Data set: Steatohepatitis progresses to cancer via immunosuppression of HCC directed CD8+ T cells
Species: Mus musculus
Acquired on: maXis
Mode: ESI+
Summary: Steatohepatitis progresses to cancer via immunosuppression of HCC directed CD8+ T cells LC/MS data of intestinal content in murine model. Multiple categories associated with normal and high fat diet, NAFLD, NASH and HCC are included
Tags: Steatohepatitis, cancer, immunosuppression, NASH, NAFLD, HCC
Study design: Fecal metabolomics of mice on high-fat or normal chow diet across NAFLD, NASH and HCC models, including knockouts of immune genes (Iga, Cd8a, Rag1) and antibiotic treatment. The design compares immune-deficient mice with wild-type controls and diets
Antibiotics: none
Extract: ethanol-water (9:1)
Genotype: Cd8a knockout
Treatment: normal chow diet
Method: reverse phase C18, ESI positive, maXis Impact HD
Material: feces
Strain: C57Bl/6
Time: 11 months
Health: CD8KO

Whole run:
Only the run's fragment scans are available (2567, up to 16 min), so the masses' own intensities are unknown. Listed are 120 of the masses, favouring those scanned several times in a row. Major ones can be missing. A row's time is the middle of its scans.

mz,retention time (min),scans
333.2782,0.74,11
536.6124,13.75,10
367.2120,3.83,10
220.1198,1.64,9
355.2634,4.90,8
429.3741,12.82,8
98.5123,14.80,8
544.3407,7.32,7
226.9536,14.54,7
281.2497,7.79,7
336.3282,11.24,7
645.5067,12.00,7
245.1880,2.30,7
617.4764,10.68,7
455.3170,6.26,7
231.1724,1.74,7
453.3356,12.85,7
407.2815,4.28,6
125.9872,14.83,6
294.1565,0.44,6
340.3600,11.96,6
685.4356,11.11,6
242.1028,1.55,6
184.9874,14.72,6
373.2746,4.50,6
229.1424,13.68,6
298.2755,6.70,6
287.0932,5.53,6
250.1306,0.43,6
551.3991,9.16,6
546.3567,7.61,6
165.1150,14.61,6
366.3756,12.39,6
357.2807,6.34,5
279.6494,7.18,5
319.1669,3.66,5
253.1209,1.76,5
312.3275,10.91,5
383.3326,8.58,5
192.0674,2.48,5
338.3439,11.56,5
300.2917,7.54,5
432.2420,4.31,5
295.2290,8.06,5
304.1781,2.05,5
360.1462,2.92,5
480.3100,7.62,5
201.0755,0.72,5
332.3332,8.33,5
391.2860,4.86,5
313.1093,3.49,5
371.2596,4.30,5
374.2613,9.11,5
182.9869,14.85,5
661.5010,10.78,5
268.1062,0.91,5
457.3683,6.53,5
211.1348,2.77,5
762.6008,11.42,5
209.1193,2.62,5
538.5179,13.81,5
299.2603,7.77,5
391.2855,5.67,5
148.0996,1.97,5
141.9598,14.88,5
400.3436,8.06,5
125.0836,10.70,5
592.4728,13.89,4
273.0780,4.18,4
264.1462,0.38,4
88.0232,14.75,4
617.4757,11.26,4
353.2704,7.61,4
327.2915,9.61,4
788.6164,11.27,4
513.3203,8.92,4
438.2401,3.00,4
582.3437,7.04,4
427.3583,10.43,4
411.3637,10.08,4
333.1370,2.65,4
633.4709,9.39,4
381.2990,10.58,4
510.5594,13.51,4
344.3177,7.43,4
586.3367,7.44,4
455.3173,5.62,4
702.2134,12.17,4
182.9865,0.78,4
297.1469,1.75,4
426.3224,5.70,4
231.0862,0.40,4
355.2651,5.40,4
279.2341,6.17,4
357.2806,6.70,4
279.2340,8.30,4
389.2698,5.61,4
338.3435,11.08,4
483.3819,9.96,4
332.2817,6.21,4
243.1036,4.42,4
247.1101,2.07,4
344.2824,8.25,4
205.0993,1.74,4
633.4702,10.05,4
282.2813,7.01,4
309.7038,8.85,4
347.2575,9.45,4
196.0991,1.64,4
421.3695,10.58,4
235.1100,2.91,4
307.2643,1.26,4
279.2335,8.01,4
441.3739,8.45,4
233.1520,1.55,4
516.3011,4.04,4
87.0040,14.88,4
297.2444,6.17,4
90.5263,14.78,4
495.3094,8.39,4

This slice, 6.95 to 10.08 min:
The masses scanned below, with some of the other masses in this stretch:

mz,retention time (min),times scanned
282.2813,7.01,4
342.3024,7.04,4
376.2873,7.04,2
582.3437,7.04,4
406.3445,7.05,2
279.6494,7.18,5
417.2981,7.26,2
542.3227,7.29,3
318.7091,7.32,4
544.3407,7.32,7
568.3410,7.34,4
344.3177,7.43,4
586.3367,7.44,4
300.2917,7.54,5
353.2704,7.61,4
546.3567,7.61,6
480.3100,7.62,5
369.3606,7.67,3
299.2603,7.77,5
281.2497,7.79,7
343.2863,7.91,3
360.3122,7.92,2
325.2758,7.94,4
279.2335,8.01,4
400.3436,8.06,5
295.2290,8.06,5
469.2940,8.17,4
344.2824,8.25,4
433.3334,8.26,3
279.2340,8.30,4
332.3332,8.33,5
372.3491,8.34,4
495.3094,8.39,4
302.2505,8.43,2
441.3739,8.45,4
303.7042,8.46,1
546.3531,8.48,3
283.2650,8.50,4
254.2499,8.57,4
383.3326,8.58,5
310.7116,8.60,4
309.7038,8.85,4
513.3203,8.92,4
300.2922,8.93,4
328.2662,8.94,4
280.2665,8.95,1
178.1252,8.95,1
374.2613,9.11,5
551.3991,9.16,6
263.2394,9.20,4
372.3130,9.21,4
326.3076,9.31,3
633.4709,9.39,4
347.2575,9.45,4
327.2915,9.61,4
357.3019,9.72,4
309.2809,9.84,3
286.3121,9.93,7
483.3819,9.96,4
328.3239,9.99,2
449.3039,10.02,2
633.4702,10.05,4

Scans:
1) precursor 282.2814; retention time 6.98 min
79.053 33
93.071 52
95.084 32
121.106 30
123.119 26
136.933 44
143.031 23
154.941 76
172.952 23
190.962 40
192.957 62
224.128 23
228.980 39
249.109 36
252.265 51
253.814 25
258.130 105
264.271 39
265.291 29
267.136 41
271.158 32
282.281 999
Composition C18H36NO+; not identified further. This scan alone may not settle the call.

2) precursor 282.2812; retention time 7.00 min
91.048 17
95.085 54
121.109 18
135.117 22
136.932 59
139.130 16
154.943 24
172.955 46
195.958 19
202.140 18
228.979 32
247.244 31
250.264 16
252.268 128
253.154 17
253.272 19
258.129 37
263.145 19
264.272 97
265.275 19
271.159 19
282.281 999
Composition C18H36NO+; not identified further.

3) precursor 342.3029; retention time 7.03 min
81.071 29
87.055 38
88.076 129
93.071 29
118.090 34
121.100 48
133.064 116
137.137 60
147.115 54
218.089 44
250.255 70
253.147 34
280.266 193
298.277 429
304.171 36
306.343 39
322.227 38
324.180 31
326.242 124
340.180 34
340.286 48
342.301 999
Ion formula probably C20H40NO3+. Confidence 0.61.
Peak assignments:
342.301 precursor
298.277 C18H36NO2+
280.266 C18H34NO+
250.255 C17H32N+
133.064 C9H9O+
121.100 C9H13+
93.071 C7H9+
88.076 C4H10NO+
81.071 C6H9+

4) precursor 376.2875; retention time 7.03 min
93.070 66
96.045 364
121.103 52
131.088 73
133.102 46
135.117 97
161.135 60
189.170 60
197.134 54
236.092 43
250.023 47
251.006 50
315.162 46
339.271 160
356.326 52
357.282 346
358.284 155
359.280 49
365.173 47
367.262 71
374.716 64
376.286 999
Ion formula probably C23H38NO3+.

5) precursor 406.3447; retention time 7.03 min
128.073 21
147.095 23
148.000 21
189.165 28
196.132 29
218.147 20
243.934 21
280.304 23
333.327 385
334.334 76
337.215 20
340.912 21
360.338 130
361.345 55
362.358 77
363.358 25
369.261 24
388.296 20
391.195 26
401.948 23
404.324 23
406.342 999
C24H44N3O2+; most likely C24H43N3O2 as [M+H]+. No structure assigned. This scan alone may not settle the call. Confidence 0.90.
Peak assignments:
406.342 precursor
362.358 C23H44N3+
360.338 C23H42N3+
333.327 C22H41N2+
280.304 C19H38N+
189.165 C14H21+
128.073 C6H10NO2+

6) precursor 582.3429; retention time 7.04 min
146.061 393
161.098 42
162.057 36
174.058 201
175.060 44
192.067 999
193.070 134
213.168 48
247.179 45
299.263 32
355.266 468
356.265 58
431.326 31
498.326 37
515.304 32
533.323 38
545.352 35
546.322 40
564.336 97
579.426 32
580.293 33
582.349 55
Tentative formulas, best first: C27H53NO10P+ 0.83; C29H48N3O9+ 0.10. If right, neutral C27H52NO10P, [M+H]+. If C27H53NO10P+: assigned ions: 564.336 C27H51NO9P+, 546.322 C27H49NO8P+, 192.067 C10H10NO3+, 174.058 C10H8NO2+, 161.098 C11H13O+, 146.061 C9H8NO+.

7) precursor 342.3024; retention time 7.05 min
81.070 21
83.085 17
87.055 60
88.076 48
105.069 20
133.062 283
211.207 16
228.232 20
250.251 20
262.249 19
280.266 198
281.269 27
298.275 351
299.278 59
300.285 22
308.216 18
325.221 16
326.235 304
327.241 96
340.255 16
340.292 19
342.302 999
Composition C20H40NO3+; not identified further. This scan alone may not settle the call.

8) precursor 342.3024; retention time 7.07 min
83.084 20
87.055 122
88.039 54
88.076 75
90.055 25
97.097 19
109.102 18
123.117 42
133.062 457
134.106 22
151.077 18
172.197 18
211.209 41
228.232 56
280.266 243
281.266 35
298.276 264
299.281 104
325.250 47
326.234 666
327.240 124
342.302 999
Composition C20H40NO3+; not identified further. This scan alone may not settle the call.

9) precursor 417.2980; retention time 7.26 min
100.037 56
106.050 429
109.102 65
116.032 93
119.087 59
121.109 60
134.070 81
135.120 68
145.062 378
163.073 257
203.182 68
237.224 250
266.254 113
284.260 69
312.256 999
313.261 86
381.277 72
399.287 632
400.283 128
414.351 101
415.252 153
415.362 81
C21H41N2O6+; most likely C21H40N2O6 as [M+H]+. No structure assigned. Confidence 0.93. Likely class: Carboxylic acids and derivatives.
Candidates for C21H40N2O6 [M+H]+, with the chance of each:
20% CCCCCCCCCCCCCC(O)CC(=O)NCC(=O)NC(CO)C(=O)O (in silico)
4% CC(C)CCCCCCCCCCC(O)CC(=O)NCC(=O)NC(CO)C(=O)O (in silico)
76% none of these
Peak assignments:
399.287 C21H39N2O5+
381.277 C21H37N2O4+
312.256 C18H34NO3+
284.260 C17H34NO2+
237.224 C16H29O+
203.182 C15H23+
163.073 C5H11N2O4+
145.062 C5H9N2O3+
119.087 C9H11+
109.102 C8H13+
106.050 C3H8NO3+

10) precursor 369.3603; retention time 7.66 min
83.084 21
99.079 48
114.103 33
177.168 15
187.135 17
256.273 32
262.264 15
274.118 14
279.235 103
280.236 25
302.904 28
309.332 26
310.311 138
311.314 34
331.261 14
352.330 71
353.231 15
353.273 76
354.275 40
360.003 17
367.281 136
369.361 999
Ion formula probably C21H45N4O+. This scan alone may not settle the call.

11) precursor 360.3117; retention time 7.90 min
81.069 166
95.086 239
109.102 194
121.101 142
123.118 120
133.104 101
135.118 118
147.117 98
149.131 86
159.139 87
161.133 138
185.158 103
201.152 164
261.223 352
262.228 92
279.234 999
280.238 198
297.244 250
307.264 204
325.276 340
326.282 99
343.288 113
C20H42NO4+; most likely C20H38O4 as [M+NH4]+. No structure assigned. Confidence 0.92.
Peak assignments:
343.288 C20H39O4+
325.276 C20H37O3+
307.264 C20H35O2+
297.244 C18H33O3+
279.234 C18H31O2+
261.223 C18H29O+
201.152 C11H21O3+
161.133 C12H17+
159.139 C9H19O2+
149.131 C11H17+
147.117 C11H15+
135.118 C10H15+
123.118 C9H15+
121.101 C9H13+
109.102 C8H13+
95.086 C7H11+
81.069 C6H9+

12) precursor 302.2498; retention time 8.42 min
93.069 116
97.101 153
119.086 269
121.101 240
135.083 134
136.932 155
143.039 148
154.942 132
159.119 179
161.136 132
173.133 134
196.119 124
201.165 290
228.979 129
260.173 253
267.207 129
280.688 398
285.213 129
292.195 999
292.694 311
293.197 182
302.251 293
By mass alone: 97.101 C7H13+.

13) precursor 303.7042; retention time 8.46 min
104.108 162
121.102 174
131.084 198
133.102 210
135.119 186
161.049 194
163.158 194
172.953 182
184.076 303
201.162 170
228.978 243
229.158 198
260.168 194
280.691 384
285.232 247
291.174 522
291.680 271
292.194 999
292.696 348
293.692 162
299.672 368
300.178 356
Not annotated.

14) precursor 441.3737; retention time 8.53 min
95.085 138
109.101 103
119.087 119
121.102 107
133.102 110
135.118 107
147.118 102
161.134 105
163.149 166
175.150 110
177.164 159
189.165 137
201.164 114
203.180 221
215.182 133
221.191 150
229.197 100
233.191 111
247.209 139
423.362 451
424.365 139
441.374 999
Composition C30H49O2+; not identified further. Confidence 1.00.
Peak assignments:
441.374 precursor
423.362 C30H47O+
247.209 C17H27O+
233.191 C16H25O+
229.197 C17H25+
221.191 C15H25O+
215.182 C16H23+
203.180 C15H23+
201.164 C15H21+
189.165 C14H21+
177.164 C13H21+
175.150 C13H19+
163.149 C12H19+
161.134 C12H17+
147.118 C11H15+
135.118 C10H15+
133.102 C10H13+
121.102 C9H13+
119.087 C9H11+
109.101 C8H13+
95.085 C7H11+

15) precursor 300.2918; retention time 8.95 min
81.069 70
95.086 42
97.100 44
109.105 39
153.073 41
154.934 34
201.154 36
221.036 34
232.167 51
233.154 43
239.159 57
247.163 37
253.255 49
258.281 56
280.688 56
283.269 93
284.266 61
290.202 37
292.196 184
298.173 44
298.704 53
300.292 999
Ion formula probably C18H38NO2+.

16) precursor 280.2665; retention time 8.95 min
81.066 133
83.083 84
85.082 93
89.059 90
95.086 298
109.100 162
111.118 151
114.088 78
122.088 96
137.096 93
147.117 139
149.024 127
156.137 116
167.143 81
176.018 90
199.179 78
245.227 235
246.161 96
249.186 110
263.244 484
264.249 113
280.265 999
Ion formula probably C18H34NO+.

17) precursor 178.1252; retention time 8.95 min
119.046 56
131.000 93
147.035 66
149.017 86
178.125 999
Composition C11H16NO+; not identified further. This scan alone may not settle the call.

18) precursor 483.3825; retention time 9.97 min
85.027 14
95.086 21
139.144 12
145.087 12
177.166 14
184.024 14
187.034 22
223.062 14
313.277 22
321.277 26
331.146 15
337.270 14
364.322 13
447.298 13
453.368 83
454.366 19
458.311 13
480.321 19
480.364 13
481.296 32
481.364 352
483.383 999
Composition C30H52NaO3+; not identified further. This scan alone may not settle the call.

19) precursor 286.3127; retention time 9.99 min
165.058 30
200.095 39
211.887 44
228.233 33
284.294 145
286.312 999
Ion formula probably C18H40NO+. This scan alone may not settle the call.

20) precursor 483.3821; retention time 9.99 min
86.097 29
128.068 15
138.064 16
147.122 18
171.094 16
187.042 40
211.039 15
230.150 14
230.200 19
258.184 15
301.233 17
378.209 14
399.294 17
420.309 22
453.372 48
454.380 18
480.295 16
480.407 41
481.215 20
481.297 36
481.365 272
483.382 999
Neutral losses: CH2O to 453.372. By mass alone: 86.097 C5H12N+. Tentative formulas, best first: C27H51N2O5+ 0.16.

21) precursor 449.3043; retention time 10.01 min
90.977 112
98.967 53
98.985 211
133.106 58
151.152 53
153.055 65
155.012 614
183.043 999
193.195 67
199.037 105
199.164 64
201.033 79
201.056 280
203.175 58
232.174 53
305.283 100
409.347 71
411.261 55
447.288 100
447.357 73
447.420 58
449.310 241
Ion formula probably C23H46O6P+. Confidence 0.53.
Candidates for C23H45O6P [M+H]+, with the chance of each:
12% CCCCCCCCC=CCCCCCCCC1OCC(COP(=O)(OC)OC)O1
3% CC1CCC(C(C)C)C(OP(=O)(OC2CC(C)CCC2C(C)C)C(O)C(O)CO)C1
85% none of these
Peak assignments:
449.310 precursor
305.283 C21H37O+
199.037 C5H12O6P+
193.195 C14H25+
183.043 C5H12O5P+
153.055 C8H9O3+
98.985 H4O4P+

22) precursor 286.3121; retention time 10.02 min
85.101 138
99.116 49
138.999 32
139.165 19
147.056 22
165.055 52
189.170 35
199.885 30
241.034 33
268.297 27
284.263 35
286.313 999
Ion formula probably C18H40NO+.

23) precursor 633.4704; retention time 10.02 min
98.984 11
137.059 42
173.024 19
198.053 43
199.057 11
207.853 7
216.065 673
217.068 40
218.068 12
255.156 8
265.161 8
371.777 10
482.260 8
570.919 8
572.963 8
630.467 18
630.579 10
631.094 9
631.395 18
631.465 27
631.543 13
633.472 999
Ion formula probably C36H66NaO7+. This ion alone may not settle the call. Confidence 0.76.
Peak assignments:
633.472 precursor
137.059 C6H10NaO2+

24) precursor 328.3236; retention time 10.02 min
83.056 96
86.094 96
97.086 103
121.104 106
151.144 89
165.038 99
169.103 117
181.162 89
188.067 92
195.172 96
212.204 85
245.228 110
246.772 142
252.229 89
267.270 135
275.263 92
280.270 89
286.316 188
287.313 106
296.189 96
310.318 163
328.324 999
Ion formula probably C20H42NO2+. This scan alone may not settle the call.

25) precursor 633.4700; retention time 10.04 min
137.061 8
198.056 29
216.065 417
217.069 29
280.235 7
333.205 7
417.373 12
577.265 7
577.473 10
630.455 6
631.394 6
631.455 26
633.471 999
Ion formula probably C36H66NaO7+. This ion alone may not settle the call. Confidence 0.76.

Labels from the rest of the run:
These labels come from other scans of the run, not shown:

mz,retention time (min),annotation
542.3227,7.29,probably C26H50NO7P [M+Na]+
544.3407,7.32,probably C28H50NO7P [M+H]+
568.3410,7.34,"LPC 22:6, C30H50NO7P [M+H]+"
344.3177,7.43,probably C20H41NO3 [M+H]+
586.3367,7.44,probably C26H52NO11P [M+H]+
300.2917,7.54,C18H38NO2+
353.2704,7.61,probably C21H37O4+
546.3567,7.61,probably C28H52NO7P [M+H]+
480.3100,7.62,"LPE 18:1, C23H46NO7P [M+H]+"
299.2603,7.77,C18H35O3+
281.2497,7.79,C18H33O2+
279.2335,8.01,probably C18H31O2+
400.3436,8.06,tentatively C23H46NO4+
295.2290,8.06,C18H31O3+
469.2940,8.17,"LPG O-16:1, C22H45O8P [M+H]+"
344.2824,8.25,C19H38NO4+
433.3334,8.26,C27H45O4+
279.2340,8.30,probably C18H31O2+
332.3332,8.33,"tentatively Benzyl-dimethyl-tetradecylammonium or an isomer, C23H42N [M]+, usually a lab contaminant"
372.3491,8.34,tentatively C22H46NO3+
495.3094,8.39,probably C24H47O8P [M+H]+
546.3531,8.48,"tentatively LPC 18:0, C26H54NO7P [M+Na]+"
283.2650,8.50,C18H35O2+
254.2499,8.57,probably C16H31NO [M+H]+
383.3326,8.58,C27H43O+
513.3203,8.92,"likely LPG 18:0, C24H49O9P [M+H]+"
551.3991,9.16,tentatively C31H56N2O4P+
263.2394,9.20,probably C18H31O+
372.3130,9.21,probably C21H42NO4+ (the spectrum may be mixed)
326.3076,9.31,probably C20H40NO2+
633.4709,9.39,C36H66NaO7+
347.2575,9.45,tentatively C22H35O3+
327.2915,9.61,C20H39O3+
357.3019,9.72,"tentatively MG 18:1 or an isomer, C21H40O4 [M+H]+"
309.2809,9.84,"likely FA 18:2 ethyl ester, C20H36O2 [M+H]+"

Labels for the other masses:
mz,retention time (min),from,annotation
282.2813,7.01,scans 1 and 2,probably C18H36NO+
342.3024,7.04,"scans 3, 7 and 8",tentatively C20H40NO3+
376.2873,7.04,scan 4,tentatively C23H38NO3+
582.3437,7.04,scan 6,unassigned
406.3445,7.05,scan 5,probably C24H43N3O2 [M+H]+
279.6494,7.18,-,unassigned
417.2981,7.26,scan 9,probably C21H40N2O6 [M+H]+
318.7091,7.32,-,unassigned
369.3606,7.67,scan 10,tentatively C21H45N4O+
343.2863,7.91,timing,probably [M+H]+ of the molecule that gives 360.3122 (C20H38O4)
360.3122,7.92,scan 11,probably C20H38O4 [M+NH4]+
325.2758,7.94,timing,probably [M+H-H2O]+ of the molecule that gives 360.3122 (C20H38O4)
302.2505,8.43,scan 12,unassigned
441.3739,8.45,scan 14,C30H49O2+
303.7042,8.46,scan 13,unassigned
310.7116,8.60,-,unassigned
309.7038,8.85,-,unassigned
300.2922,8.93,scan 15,tentatively C18H38NO2+
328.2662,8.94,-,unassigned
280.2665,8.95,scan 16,tentatively C18H34NO+
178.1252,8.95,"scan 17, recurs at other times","probably C11H16NO+ (perhaps background, or a peak's tail)"
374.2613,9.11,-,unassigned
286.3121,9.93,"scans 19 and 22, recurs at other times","tentatively C18H40NO+ (perhaps background, or a peak's tail)"
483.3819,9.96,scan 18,probably C30H52NaO3+
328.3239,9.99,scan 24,tentatively C20H42NO2+
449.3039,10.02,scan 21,tentatively C23H46O6P+
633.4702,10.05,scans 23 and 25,tentatively C36H66NaO7+

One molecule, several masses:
- At 7.92 min, 3 masses probably come from one molecule, C20H38O4: 360.3122 [M+NH4]+, 343.2863 [M+H]+ and 325.2758 [M+H-H2O]+.